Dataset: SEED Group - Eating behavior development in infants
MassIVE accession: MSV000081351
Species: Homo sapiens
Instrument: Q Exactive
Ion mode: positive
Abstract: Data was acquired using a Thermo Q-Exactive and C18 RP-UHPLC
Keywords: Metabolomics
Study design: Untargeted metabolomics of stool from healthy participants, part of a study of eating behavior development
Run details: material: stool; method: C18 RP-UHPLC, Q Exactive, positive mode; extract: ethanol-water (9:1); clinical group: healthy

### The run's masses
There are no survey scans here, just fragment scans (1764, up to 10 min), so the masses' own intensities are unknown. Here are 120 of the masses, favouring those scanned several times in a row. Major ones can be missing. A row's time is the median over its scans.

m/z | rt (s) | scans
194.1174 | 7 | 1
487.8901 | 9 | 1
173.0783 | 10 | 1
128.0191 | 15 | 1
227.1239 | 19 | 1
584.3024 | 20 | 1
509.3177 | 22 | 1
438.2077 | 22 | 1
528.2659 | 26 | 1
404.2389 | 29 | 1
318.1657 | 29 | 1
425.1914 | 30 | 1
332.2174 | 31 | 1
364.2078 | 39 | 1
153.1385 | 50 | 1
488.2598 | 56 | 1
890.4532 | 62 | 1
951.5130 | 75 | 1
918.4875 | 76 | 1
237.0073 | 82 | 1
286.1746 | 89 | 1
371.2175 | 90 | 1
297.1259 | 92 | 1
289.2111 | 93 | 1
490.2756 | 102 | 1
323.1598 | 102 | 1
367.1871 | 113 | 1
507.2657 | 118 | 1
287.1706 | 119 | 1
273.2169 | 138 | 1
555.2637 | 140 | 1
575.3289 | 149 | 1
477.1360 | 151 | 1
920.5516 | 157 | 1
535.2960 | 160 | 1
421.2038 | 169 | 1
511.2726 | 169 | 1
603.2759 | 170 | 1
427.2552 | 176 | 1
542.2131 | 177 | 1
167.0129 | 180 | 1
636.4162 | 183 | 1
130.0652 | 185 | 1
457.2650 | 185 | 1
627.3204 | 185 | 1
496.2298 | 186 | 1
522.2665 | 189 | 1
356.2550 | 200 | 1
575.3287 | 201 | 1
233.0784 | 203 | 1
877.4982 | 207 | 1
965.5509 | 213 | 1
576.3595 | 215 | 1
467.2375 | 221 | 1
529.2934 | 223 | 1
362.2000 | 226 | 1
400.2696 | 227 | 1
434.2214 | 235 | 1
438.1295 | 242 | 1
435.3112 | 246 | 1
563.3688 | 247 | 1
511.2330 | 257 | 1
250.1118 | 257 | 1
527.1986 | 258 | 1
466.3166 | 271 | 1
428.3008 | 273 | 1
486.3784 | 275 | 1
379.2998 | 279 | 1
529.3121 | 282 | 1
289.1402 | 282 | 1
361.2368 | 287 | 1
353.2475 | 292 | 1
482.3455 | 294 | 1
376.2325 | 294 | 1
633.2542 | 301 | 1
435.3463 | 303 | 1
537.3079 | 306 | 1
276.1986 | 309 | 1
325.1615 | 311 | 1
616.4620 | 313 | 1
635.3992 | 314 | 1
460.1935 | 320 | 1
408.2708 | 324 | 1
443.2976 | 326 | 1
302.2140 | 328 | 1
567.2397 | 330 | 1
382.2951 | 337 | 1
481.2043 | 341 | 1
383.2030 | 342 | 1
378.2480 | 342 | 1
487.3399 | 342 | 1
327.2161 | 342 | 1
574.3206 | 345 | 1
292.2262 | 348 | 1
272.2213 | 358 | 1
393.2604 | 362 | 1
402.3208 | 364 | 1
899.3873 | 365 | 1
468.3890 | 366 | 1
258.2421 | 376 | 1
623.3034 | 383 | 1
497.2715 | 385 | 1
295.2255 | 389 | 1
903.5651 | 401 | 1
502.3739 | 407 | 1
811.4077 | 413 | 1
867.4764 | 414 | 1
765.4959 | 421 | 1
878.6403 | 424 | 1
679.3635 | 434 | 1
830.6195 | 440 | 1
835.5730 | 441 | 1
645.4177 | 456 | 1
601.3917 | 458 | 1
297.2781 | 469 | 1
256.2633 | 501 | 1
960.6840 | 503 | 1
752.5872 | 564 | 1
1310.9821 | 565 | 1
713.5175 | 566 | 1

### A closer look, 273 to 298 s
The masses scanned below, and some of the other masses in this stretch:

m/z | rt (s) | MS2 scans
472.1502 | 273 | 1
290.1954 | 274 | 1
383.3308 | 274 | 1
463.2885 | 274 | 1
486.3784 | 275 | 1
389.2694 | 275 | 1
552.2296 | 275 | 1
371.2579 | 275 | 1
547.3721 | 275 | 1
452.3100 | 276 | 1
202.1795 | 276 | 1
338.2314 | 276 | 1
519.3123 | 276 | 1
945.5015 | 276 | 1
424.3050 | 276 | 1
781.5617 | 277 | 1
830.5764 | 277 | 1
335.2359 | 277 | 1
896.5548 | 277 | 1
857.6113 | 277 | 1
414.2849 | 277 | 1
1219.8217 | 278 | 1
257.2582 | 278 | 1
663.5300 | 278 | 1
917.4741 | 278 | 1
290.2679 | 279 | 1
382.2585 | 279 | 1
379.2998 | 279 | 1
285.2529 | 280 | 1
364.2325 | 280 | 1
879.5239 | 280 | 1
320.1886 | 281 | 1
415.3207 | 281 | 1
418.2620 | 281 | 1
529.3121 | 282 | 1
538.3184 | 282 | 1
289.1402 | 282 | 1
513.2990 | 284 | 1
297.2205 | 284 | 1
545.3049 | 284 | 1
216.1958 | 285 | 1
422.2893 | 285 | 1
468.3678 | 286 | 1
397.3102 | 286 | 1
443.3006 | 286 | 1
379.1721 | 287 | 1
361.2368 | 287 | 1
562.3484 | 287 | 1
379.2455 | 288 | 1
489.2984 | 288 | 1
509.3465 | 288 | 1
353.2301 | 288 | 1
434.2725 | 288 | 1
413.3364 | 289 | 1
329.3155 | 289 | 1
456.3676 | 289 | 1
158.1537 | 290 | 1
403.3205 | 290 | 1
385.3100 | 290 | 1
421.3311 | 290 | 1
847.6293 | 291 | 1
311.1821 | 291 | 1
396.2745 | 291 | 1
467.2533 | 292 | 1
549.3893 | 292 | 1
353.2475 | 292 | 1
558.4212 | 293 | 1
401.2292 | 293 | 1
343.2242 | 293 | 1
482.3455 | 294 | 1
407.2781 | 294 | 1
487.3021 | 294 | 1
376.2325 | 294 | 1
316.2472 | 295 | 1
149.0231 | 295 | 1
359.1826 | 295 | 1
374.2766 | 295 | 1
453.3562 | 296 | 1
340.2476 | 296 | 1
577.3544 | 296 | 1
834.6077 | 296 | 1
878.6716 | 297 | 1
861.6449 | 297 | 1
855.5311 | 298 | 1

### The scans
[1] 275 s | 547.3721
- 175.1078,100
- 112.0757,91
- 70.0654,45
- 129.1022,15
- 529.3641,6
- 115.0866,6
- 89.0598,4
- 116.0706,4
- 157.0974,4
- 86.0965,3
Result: Best ion formula, uncertain: C31H51N2O6+. Confidence 0.82.
Annotated peaks:
m/z 70.0654 C4H8N+
m/z 112.0757 C6H10NO+
m/z 115.0866 C5H11N2O+
m/z 129.1022 C6H13N2O+
m/z 175.1078 C7H15N2O3+
m/z 529.3641 C31H49N2O5+ (H2O lost)

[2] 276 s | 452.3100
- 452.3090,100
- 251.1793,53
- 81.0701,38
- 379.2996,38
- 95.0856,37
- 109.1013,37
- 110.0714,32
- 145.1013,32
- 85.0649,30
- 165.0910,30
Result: Likely formula C24H41N3O5 ([M+H]+, ion C24H42N3O5+). A better scan would help confirm this. Confidence 0.72.
Annotated peaks:
m/z 81.0701 C6H9+
m/z 85.0649 C5H9O+
m/z 95.0856 C7H11+
m/z 109.1013 C8H13+
m/z 110.0714 C5H8N3+
m/z 145.1013 C11H13+
m/z 165.0910 C10H13O2+
m/z 452.3090 C24H42N3O5+ (precursor)

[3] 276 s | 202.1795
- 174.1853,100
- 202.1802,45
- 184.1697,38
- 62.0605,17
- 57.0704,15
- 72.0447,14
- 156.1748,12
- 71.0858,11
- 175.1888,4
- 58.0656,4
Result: Likely formula C11H23NO2 ([M+H]+, ion C11H24NO2+). Confidence 0.99. Likely class: Carboxylic acids and derivatives.
Annotated peaks:
m/z 57.0704 C4H9+
m/z 58.0656 C3H8N+
m/z 62.0605 C2H8NO+
m/z 71.0858 C5H11+
m/z 72.0447 C3H6NO+
m/z 156.1748 C10H22N+ (CH2O2 lost)
m/z 174.1853 C10H24NO+ (CO lost)
m/z 184.1697 C11H22NO+ (H2O lost)
m/z 202.1802 C11H24NO2+ (precursor)
Possible structures for C11H23NO2 [M+H]+ (probability):
CCCCCCCCN(C=O)CCO (in silico), p=0.19
something else, p=0.81

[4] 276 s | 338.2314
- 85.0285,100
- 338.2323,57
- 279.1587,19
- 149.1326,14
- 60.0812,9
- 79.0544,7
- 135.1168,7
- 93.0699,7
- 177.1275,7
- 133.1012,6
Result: CAR 12:3, C19H31NO4, [M+H]+; acylcarnitine by its class-specific fragments.
Annotated peaks:
m/z 60.0812 C3H10N+
m/z 79.0544 C6H7+
m/z 85.0285 C4H5O2+
m/z 93.0699 C7H9+
m/z 133.1012 C10H13+
m/z 135.1168 C10H15+
m/z 149.1326 C11H17+
m/z 177.1275 C12H17O+
m/z 279.1587 C16H23O4+ (C3H9N lost)
m/z 338.2323 C19H32NO4+ (precursor)

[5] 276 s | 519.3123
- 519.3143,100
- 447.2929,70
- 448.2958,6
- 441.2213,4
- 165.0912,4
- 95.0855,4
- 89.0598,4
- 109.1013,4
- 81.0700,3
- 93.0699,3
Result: Likely formula C24H48O10 ([M+Na]+, ion C24H48NaO10+). A better scan would help confirm this. Confidence 0.80.
Annotated peaks:
m/z 81.0700 C6H9+
m/z 89.0598 C4H9O2+
m/z 93.0699 C7H9+
m/z 95.0855 C7H11+
m/z 109.1013 C8H13+
m/z 165.0912 C10H13O2+
m/z 519.3143 C24H48NaO10+ (precursor)
Possible structures for C24H48O10 [M+Na]+ (probability):
CCCCCCCOCCOCCOCCOCCOCCOCCOCCOCCC(=O)O, p=0.20
CCCCCCCCCCCC(=O)OCC(O)COCC(O)COCC(O)COCC(O)CO, p=0.03
CCCCCCC(OCC(O)CO)C(O)C(O)C(CCCCCCCC(=O)O)OCC(O)CO, p=0.03
something else, p=0.74

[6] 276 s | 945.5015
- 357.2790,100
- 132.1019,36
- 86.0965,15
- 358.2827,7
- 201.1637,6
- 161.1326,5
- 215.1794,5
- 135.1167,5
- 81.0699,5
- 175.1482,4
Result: By mass alone: 132.1019 C6H14NO2+, 86.0965 C5H12N+. Commonly read as 86.0965 (leucine or isoleucine immonium), though other structures fit.

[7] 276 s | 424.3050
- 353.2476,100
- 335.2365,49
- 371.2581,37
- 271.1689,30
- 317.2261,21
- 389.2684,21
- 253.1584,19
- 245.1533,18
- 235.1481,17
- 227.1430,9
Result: [M+NH4]+ of C24H38O5; best candidate, uncertain: 7-Ketodeoxycholic acid, CC(CCC(=O)O)C1CCC2C3C(=O)CC4CC(O)CCC4(C)C3CC(O)C12C. Confidence 0.67. Likely class: Steroids and steroid derivatives.
Annotated peaks:
m/z 227.1430 C16H19O+
m/z 335.2365 C24H31O+
m/z 353.2476 C24H33O2+
m/z 371.2581 C24H35O3+ (2 H2O + NH3 lost)
m/z 389.2684 C24H37O4+ (H2O + NH3 lost)
Possible structures for C24H38O5 [M+NH4]+ (probability):
7-Ketodeoxycholic acid, CC(CCC(=O)O)C1CCC2C3C(=O)CC4CC(O)CCC4(C)C3CC(O)C12C, p=0.67
something else, p=0.33

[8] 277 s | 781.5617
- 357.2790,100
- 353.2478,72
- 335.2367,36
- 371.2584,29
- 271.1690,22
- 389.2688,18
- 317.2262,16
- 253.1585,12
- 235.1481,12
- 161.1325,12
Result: Best ion formula, uncertain: C48H77O8+. Confidence 0.78.
Annotated peaks:
m/z 161.1325 C12H17+
m/z 235.1481 C18H19+
m/z 253.1585 C18H21O+
m/z 271.1690 C18H23O2+
m/z 317.2262 C24H29+
m/z 335.2367 C24H31O+
m/z 353.2478 C24H33O2+
m/z 357.2790 C24H37O2+
m/z 371.2584 C24H35O3+
m/z 389.2688 C24H37O4+

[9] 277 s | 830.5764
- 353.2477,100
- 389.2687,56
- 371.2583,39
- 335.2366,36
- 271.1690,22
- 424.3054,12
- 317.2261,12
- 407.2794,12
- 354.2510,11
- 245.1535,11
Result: Appears at about the same time as scan 7, and the two masses fit one molecule, C24H38O5, as [M+NH4]+ there and [2M+NH4]+ here. Going by this scan only: Tentatively CC(CCC(=O)O)C1CCC2C3C(=O)C(O)C4CC(O)CCC4(C)C3CCC12C or a related isomer (C24H38O5, [2M+NH4]+). Confidence 0.69. Likely class: Steroids and steroid derivatives. This ion alone may not settle the call.
Annotated peaks:
m/z 245.1535 C16H21O2+
m/z 271.1690 C18H23O2+
m/z 317.2261 C24H29+
m/z 335.2366 C24H31O+
m/z 353.2477 C24H33O2+
m/z 371.2583 C24H35O3+
m/z 389.2687 C24H37O4+
m/z 407.2794 C24H39O5+
m/z 424.3054 C24H42NO5+

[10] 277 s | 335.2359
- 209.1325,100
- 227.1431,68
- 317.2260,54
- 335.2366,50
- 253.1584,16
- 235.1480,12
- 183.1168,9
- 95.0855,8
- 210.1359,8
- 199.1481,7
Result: Best ion formula, uncertain: C24H31O+. Confidence 0.85.
Annotated peaks:
m/z 95.0855 C7H11+
m/z 183.1168 C14H15+
m/z 199.1481 C15H19+
m/z 209.1325 C16H17+
m/z 227.1431 C16H19O+
m/z 235.1480 C18H19+
m/z 253.1584 C18H21O+ (C6H10 lost)
m/z 317.2260 C24H29+ (H2O lost)
m/z 335.2366 C24H31O+ (precursor)

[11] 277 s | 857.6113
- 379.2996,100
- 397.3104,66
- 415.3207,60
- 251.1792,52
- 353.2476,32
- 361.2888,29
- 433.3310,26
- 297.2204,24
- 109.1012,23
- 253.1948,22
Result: By mass alone: 109.1012 C8H13+.

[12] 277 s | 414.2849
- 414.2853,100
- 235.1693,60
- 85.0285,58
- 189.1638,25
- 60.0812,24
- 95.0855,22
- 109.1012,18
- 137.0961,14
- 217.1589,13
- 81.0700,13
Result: Level 3: CAR 15:2;O2 | C22H39NO6 | [M+H]+.
Annotated peaks:
m/z 60.0812 C3H10N+
m/z 81.0700 C6H9+
m/z 85.0285 C4H5O2+
m/z 95.0855 C7H11+
m/z 109.1012 C8H13+
m/z 137.0961 C9H13O+
m/z 189.1638 C14H21+
m/z 217.1589 C15H21O+
m/z 235.1693 C15H23O2+
m/z 414.2853 C22H40NO6+ (precursor)

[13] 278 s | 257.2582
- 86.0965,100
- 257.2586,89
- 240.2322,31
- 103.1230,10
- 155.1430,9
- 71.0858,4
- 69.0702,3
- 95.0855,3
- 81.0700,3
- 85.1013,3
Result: [M+H]+ of C15H32N2O; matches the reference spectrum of CCCCCCCCCC(=O)NCCCCCN.
Annotated peaks:
m/z 69.0702 C5H9+
m/z 71.0858 C5H11+ from *CCCCC
m/z 81.0700 C6H9+
m/z 85.1013 C6H13+ from *CCCCCC
m/z 86.0965 C5H12N+ from *CCCCCN
m/z 95.0855 C7H11+
m/z 103.1230 C5H15N2+ from *NCCCCCN
m/z 155.1430 C10H19O+ from *C(=O)CCCCCCCCC
m/z 240.2322 C15H30NO+ (NH3 lost)
m/z 257.2586 C15H33N2O+ (precursor)

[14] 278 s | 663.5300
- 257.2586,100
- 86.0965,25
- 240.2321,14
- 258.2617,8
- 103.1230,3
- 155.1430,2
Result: By mass alone: 86.0965 C5H12N+. Commonly read as 86.0965 (leucine or isoleucine immonium), though other structures fit. Candidate ion formulas, none certain: C39H71N2O6+ 0.20.

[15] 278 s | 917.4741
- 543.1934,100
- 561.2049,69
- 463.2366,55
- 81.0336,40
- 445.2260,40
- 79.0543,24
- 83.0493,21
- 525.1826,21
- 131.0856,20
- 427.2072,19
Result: By mass alone: 131.0856 C10H11+, 83.0493 C5H7O+, 81.0336 C5H5O+, 79.0543 C6H7+.

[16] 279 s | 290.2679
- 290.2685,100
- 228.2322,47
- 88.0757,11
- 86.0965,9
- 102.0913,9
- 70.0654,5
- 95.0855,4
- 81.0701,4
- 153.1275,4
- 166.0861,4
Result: Likely 2-[decyl-[2-(2-hydroxyethoxy)ethyl]amino]ethanol, CCCCCCCCCCN(CCO)CCOCCO or a close isomer (C16H35NO3, [M+H]+). Confidence 0.70.
Annotated peaks:
m/z 70.0654 C4H8N+
m/z 81.0701 C6H9+
m/z 86.0965 C5H12N+
m/z 88.0757 C4H10NO+
m/z 95.0855 C7H11+
m/z 102.0913 C5H12NO+
m/z 153.1275 C10H17O+
m/z 228.2322 C14H30NO+ (C2H6O2 lost)
m/z 290.2685 C16H36NO3+ (precursor)

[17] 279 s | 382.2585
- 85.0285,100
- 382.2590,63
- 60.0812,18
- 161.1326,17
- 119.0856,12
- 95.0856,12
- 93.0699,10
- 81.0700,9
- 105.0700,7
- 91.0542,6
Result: Level 3: CAR 14:3;O | C21H35NO5 | [M+H]+. The places of the oxygens and of any double bond are not determined.
Annotated peaks:
m/z 60.0812 C3H10N+
m/z 81.0700 C6H9+
m/z 85.0285 C4H5O2+
m/z 91.0542 C7H7+
m/z 93.0699 C7H9+
m/z 95.0856 C7H11+
m/z 105.0700 C8H9+
m/z 119.0856 C9H11+
m/z 161.1326 C12H17+
m/z 382.2590 C21H36NO5+ (precursor)

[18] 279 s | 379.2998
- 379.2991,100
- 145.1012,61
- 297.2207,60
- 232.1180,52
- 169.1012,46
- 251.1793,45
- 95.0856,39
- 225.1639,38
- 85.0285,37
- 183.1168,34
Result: By mass alone: 169.1012 C13H13+, 145.1012 C11H13+, 95.0856 C7H11+, 85.0285 C4H5O2+.

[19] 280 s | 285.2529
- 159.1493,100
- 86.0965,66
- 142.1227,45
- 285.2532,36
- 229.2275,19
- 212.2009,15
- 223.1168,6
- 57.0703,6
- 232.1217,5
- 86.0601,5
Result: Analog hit: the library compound | CCC(=O)NCCCCCNC(C)=O | [M+H]+ | delta +84.0939 | +C6H12. That gives C16H32N2O2 ([M+H]+). The scaffold is a hypothesis.
Annotated peaks:
m/z 86.0601 C4H8NO+
m/z 86.0965 C5H12N+
m/z 142.1227 C8H16NO+
m/z 159.1493 C8H19N2O+
m/z 212.2009 C13H26NO+ (C3H7NO lost)
m/z 229.2275 C13H29N2O+ (C3H4O lost)
m/z 285.2532 C16H33N2O2+ (precursor)

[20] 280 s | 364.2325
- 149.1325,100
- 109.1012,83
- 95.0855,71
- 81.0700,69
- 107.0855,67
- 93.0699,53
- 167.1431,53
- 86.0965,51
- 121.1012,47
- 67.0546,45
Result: Best ion formula, uncertain: C17H34NO7+. Confidence 0.63.
Annotated peaks:
m/z 67.0546 C5H7+
m/z 81.0700 C6H9+
m/z 93.0699 C7H9+
m/z 95.0855 C7H11+
m/z 107.0855 C8H11+
m/z 109.1012 C8H13+
m/z 121.1012 C9H13+
m/z 149.1325 C11H17+
m/z 167.1431 C11H19O+

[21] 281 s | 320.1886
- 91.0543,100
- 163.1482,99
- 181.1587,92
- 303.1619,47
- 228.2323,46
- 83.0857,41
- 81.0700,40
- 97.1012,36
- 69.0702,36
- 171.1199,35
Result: Likely formula C15H29NO4S ([M+H]+, ion C15H30NO4S+). Confidence 0.94. Likely class: Carboxylic acids and derivatives.
Annotated peaks:
m/z 69.0702 C5H9+
m/z 81.0700 C6H9+
m/z 83.0857 C6H11+
m/z 91.0543 C7H7+
m/z 97.1012 C7H13+
m/z 163.1482 C12H19+
m/z 171.1199 C10H19S+
m/z 181.1587 C12H21O+
m/z 228.2323 C14H30NO+ (CO3S lost)
m/z 303.1619 C15H27O4S+ (NH3 lost)
Possible structures for C15H29NO4S [M+H]+ (probability):
CCCCCCCCCC(CC(=O)O)SCC(N)C(=O)O (in silico), p=0.18
something else, p=0.82

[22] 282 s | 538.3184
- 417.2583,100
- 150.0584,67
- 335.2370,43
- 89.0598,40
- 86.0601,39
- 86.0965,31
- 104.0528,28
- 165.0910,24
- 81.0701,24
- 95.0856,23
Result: Likely formula C29H47NO6S ([M+H]+, ion C29H48NO6S+). Confidence 0.80. Likely class: Steroids and steroid derivatives. A better scan would help confirm this.
Annotated peaks:
m/z 81.0701 C6H9+
m/z 86.0601 C4H8NO+
m/z 86.0965 C5H12N+
m/z 95.0856 C7H11+
m/z 104.0528 C4H10NS+
m/z 150.0584 C5H12NO2S+
m/z 165.0910 C10H13O2+
Possible structures for C29H47NO6S [M+H]+ (probability):
CSCCC(NC(=O)CCC(C)C1CCC2C3C(=O)CC4CC(O)CCC4(C)C3CC(O)C12C)C(=O)O (in silico), p=0.09
CSCCC(NC(=O)CCC(C)C1CCC2C3C(=O)C(O)C4CC(O)CCC4(C)C3CCC12C)C(=O)O (in silico), p=0.03
something else, p=0.88

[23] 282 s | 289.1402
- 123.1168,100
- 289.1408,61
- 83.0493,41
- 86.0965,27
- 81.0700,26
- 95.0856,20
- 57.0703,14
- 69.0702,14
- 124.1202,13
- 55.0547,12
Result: By mass alone: 123.1168 C9H15+, 95.0856 C7H11+, 86.0965 C5H12N+, 83.0493 C5H7O+, 81.0700 C6H9+, 69.0702 C5H9+, 57.0703 C4H9+, 55.0547 C4H7+. Commonly read as 86.0965 (leucine or isoleucine immonium), though other structures fit. Candidate ion formulas, none certain: C12H21N2O6+ 0.08.

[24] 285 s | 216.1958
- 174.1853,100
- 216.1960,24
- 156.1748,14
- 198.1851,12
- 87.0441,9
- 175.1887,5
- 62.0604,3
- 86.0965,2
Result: Ion formula C12H26NO2+; adduct and structure open. Confidence 1.00. Likely class: Carboxylic acids and derivatives.
Annotated peaks:
m/z 87.0441 C4H7O2+
m/z 156.1748 C10H22N+ (C2H4O2 lost)
m/z 174.1853 C10H24NO+ (C2H2O lost)
m/z 198.1851 C12H24NO+ (H2O lost)
m/z 216.1960 C12H26NO2+ (precursor)

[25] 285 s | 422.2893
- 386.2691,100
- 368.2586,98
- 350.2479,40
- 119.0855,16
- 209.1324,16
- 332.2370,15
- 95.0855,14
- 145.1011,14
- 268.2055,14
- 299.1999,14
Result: Ion formula C24H40NO5+; adduct and structure open. Confidence 1.00.
Annotated peaks:
m/z 95.0855 C7H11+
m/z 119.0855 C9H11+
m/z 145.1011 C11H13+
m/z 209.1324 C16H17+
m/z 332.2370 C24H30N+
m/z 350.2479 C24H32NO+
m/z 368.2586 C24H34NO2+ (3 H2O lost)
m/z 386.2691 C24H36NO3+ (2 H2O lost)

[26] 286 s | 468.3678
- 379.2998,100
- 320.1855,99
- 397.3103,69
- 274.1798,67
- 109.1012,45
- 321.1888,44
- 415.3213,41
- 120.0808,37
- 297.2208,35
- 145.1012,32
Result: Ion formula C27H50NO5+; adduct and structure open. Confidence 0.98. Likely class: Steroids and steroid derivatives.
Annotated peaks:
m/z 109.1012 C8H13+
m/z 145.1012 C11H13+
m/z 379.2998 C27H39O+
m/z 397.3103 C27H41O2+
m/z 415.3213 C27H43O3+ (2 H2O + NH3 lost)

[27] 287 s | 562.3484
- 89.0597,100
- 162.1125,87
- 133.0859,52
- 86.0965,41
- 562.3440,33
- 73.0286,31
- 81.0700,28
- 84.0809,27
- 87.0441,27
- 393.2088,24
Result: By mass alone: 162.1125 C7H16NO3+, 89.0597 C4H9O2+, 87.0441 C4H7O2+, 86.0965 C5H12N+, 84.0809 C5H10N+, 81.0700 C6H9+, 73.0286 C3H5O2+. Commonly read as 89.0597 (polyethylene glycol unit), 86.0965 (leucine or isoleucine immonium), 84.0809 (lysine or pipecolate immonium), though other structures fit. Candidate ion formulas, none certain: C30H48N3O7+ 0.42.

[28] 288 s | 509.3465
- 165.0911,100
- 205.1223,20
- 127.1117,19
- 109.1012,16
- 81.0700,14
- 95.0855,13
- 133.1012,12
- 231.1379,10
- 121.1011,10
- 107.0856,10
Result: Likely formula C29H48O7 ([M+H]+, ion C29H49O7+). Confidence 0.98.
Annotated peaks:
m/z 81.0700 C6H9+
m/z 95.0855 C7H11+
m/z 107.0856 C8H11+
m/z 109.1012 C8H13+
m/z 121.1011 C9H13+
m/z 127.1117 C8H15O+
m/z 133.1012 C10H13+
m/z 165.0911 C10H13O2+
m/z 205.1223 C13H17O2+
m/z 231.1379 C15H19O2+

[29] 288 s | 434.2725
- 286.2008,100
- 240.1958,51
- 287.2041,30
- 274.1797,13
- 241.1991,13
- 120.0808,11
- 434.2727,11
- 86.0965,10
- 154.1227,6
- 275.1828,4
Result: Best ion formula, uncertain: C24H37N2O5+. What was isolated is the M+1 isotope of that ion. Confidence 0.67.

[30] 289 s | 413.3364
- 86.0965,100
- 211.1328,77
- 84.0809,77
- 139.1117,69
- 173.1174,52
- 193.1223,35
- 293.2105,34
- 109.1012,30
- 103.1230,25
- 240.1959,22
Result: Candidate ion formulas, none certain: C23H45N2O4+ 0.73. If right, neutral C23H44N2O4, [M+H]+. If C23H45N2O4+: peaks explained: 240.1959 C14H26NO2+, 211.1328 C12H19O3+, 193.1223 C12H17O2+, 173.1174 C9H17O3+, 139.1117 C9H15O+, 109.1012 C8H13+, 103.1230 C5H15N2+, 86.0965 C5H12N+, 84.0809 C5H10N+.

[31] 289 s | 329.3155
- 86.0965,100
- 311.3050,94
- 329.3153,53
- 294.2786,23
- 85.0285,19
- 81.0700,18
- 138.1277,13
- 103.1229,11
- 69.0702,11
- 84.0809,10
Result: Likely formula C19H40N2O2 ([M+H]+, ion C19H41N2O2+). Confidence 0.90.
Annotated peaks:
m/z 69.0702 C5H9+
m/z 81.0700 C6H9+
m/z 84.0809 C5H10N+
m/z 85.0285 C4H5O2+
m/z 86.0965 C5H12N+
m/z 103.1229 C5H15N2+
m/z 138.1277 C9H16N+
m/z 294.2786 C19H36NO+ (H2O + NH3 lost)
m/z 311.3050 C19H39N2O+ (H2O lost)
m/z 329.3153 C19H41N2O2+ (precursor)

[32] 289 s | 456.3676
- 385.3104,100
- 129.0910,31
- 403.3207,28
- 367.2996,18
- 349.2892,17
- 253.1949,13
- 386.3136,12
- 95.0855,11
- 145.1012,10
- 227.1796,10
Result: Tentatively CC(O)C(O)CCC(C)C1CCC2C3C(O)CC4CC(O)CCC4(C)C3CC(O)C12C or a related isomer (C26H46O5, [M+NH4]+). Confidence 0.52.
Annotated peaks:
m/z 95.0855 C7H11+
m/z 129.0910 C7H13O2+
m/z 145.1012 C11H13+
m/z 227.1796 C17H23+
m/z 367.2996 C26H39O+
m/z 385.3104 C26H41O2+
m/z 403.3207 C26H43O3+ (2 H2O + NH3 lost)
Possible structures for C26H46O5 [M+NH4]+ (probability):
CC(O)C(O)CCC(C)C1CCC2C3C(O)CC4CC(O)CCC4(C)C3CC(O)C12C, p=0.22
CC(CCC(O)CCO)C1CCC2C3C(O)CC4CC(O)CCC4(C)C3CC(O)C12C, p=0.13
something else, p=0.65

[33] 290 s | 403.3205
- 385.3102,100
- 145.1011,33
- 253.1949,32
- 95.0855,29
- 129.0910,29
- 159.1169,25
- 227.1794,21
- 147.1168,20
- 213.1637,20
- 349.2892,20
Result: Comes out with scan 32, and together they fit one molecule, C26H46O5, as [M+NH4]+ there and [M+H-2H2O]+ here. So this ion is probably C26H43O3+.
Annotated peaks:
m/z 95.0855 C7H11+
m/z 129.0910 C7H13O2+
m/z 145.1011 C11H13+
m/z 147.1168 C11H15+
m/z 159.1169 C12H15+
m/z 213.1637 C16H21+
m/z 227.1794 C17H23+
m/z 349.2892 C26H37+ (3 H2O lost)
m/z 385.3102 C26H41O2+ (H2O lost)

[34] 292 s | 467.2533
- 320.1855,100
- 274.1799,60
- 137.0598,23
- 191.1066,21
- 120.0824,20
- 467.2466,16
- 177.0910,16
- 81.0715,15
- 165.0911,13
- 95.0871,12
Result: Ion formula C27H35N2O5+; adduct and structure open. Confidence 0.95.
Annotated peaks:
m/z 137.0598 C8H9O2+
m/z 165.0911 C10H13O2+
m/z 177.0910 C11H13O2+
m/z 191.1066 C12H15O2+
m/z 274.1799 C17H24NO2+
m/z 320.1855 C18H26NO4+

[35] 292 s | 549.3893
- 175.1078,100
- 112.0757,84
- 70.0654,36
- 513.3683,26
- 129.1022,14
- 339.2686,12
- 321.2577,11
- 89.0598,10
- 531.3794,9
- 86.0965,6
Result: Likely formula C31H52N2O6 ([M+H]+, ion C31H53N2O6+). Confidence 0.95.
Annotated peaks:
m/z 70.0654 C4H8N+
m/z 86.0965 C5H12N+
m/z 112.0757 C6H10NO+
m/z 129.1022 C6H13N2O+
m/z 175.1078 C7H15N2O3+
m/z 339.2686 C24H35O+
m/z 513.3683 C31H49N2O4+ (2 H2O lost)
m/z 531.3794 C31H51N2O5+ (H2O lost)
Possible structures for C31H52N2O6 [M+H]+ (probability):
CC(=O)NC(CCCNC(=O)CCC(C)C1CCC2C3CCC4CC(O)CCC4(C)C3CC(O)C12C)C(=O)O, p=0.17
CC(=O)NC(CCCNC(=O)CCC(C)C1CCC2C3C(O)CC4CC(O)CCC4(C)C3CCC12C)C(=O)O, p=0.14
CC(=O)NCCCC(NC(=O)CCC(C)C1CCC2C3CCC4CC(O)CCC4(C)C3CC(O)C12C)C(=O)O (in silico), p=0.11
CC(=O)NC(CCCNC(=O)CCC(C)C1CCC2C3CC(O)C4CC(O)CCC4(C)C3CCC12C)C(=O)O, p=0.09
something else, p=0.49

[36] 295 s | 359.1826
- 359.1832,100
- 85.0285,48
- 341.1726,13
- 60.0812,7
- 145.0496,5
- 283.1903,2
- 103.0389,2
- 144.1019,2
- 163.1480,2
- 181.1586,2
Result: Likely formula C19H28O5 ([M+Na]+, ion C19H28NaO5+). Confidence 0.93.
Annotated peaks:
m/z 85.0285 C4H5O2+
m/z 103.0389 C4H7O3+
m/z 145.0496 C6H9O4+
m/z 283.1903 C16H27O4+ (C3HNaO lost)
m/z 341.1726 C19H26NaO4+ (H2O lost)
m/z 359.1832 C19H28NaO5+ (precursor)

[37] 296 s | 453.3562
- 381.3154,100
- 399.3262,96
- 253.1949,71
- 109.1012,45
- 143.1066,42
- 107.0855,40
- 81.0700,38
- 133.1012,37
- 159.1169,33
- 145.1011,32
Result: Ion formula C27H49O5+; adduct and structure open. Confidence 0.98. Likely class: Steroids and steroid derivatives.
Annotated peaks:
m/z 81.0700 C6H9+
m/z 107.0855 C8H11+
m/z 109.1012 C8H13+
m/z 133.1012 C10H13+
m/z 143.1066 C8H15O2+
m/z 145.1011 C11H13+
m/z 159.1169 C12H15+
m/z 381.3154 C27H41O+
m/z 399.3262 C27H43O2+ (3 H2O lost)

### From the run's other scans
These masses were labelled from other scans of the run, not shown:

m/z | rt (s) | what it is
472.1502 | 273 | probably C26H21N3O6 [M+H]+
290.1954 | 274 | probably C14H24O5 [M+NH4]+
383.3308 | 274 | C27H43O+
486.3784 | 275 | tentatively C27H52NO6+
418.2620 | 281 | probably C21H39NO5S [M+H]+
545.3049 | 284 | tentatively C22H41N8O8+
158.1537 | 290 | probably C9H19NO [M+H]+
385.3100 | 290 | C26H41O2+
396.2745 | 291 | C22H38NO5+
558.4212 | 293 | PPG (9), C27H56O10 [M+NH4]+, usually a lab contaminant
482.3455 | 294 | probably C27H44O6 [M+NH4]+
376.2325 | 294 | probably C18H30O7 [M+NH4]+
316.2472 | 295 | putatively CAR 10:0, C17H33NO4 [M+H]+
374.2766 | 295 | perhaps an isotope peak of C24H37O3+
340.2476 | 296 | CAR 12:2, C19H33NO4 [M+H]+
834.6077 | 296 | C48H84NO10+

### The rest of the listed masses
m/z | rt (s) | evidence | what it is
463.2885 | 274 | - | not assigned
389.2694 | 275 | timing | probably [M+H-H2O]+ of the molecule that gives 424.3050 (tentatively 7-Ketodeoxycholic acid)
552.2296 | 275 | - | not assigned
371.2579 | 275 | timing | probably [M+H-2H2O]+ of the molecule that gives 424.3050 (tentatively 7-Ketodeoxycholic acid)
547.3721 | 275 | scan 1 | tentatively C31H51N2O6+
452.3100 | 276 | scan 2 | probably C24H41N3O5 [M+H]+
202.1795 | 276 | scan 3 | probably C11H23NO2 [M+H]+
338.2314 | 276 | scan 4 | CAR 12:3, C19H31NO4 [M+H]+
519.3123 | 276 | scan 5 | probably C24H48O10 [M+Na]+
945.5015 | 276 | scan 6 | not assigned
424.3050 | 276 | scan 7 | tentatively 7-Ketodeoxycholic acid, C24H38O5 [M+NH4]+
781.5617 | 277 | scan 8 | tentatively C48H77O8+
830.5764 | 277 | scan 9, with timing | tentatively CC(CCC(=O)O)C1CCC2C3C(=O)C(O)C4CC(O)CCC4(C)C3CCC12C or an isomer, C24H38O5 [2M+NH4]+, though it may just be [2M+NH4]+ of the molecule that gives 424.3050 (tentatively 7-Ketodeoxycholic acid)
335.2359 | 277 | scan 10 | tentatively C24H31O+
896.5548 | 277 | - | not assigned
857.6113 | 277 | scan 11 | not assigned
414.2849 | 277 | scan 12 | CAR 15:2;O2, C22H39NO6 [M+H]+
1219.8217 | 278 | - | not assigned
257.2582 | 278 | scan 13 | putatively CCCCCCCCCC(=O)NCCCCCN, C15H32N2O [M+H]+
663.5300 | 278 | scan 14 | not assigned
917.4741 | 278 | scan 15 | not assigned
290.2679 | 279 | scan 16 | likely 2-[decyl-[2-(2-hydroxyethoxy)ethyl]amino]ethanol or an isomer, C16H35NO3 [M+H]+, usually a lab contaminant
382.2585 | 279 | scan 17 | CAR 14:3;O, C21H35NO5 [M+H]+
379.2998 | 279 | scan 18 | not assigned
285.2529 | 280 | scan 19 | probably C16H32N2O2 [M+H]+
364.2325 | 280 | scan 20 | tentatively C17H34NO7+
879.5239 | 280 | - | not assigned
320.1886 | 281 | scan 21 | probably C15H29NO4S [M+H]+
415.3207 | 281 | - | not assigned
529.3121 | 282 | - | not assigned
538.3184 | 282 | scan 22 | probably C29H47NO6S [M+H]+
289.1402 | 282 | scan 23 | not assigned
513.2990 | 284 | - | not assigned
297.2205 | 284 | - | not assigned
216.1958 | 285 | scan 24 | C12H26NO2+
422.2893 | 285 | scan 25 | C24H40NO5+
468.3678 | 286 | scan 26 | C27H50NO5+
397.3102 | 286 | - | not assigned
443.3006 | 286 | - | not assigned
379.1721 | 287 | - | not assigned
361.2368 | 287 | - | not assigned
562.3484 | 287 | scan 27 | not assigned
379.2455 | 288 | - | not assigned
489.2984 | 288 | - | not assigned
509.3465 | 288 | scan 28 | probably C29H48O7 [M+H]+
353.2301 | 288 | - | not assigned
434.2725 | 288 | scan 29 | perhaps an isotope peak of C24H37N2O5+
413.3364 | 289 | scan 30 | not assigned
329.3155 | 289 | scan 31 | probably C19H40N2O2 [M+H]+
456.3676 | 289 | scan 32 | tentatively CC(O)C(O)CCC(C)C1CCC2C3C(O)CC4CC(O)CCC4(C)C3CC(O)C12C or an isomer, C26H46O5 [M+NH4]+
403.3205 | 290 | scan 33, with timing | probably [M+H-2H2O]+ of the molecule that gives 456.3676 (C26H46O5)
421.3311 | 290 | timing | probably [M+H-H2O]+ of the molecule that gives 456.3676 (C26H46O5)
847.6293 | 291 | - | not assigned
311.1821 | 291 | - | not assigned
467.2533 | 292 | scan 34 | C27H35N2O5+
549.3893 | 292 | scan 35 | probably C31H52N2O6 [M+H]+
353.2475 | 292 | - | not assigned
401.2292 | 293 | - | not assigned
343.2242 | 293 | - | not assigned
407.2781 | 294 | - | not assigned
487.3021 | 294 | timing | probably [M+Na]+ of the molecule that gives 482.3455 (C27H44O6)
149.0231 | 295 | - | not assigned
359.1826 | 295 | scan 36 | probably C19H28O5 [M+Na]+
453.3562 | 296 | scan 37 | C27H49O5+
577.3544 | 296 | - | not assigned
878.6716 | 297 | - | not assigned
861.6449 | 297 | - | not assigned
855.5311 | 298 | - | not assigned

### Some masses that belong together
- At 276 s, 3 masses probably come from one molecule, tentatively 7-Ketodeoxycholic acid (C24H38O5): 424.3050 [M+NH4]+, 389.2694 [M+H-H2O]+ and 371.2579 [M+H-2H2O]+.
- At 289 s, 3 masses probably come from one molecule, tentatively CC(O)C(O)CCC(C)C1CCC2C3C(O)CC4CC(O)CCC4(C)C3CC(O)C12C or an isomer (C26H46O5): 456.3676 [M+NH4]+, 421.3311 [M+H-H2O]+ and 403.3205 [M+H-2H2O]+.
- At 294 s, 2 masses probably come from one molecule, C27H44O6: 482.3455 [M+NH4]+ and 487.3021 [M+Na]+.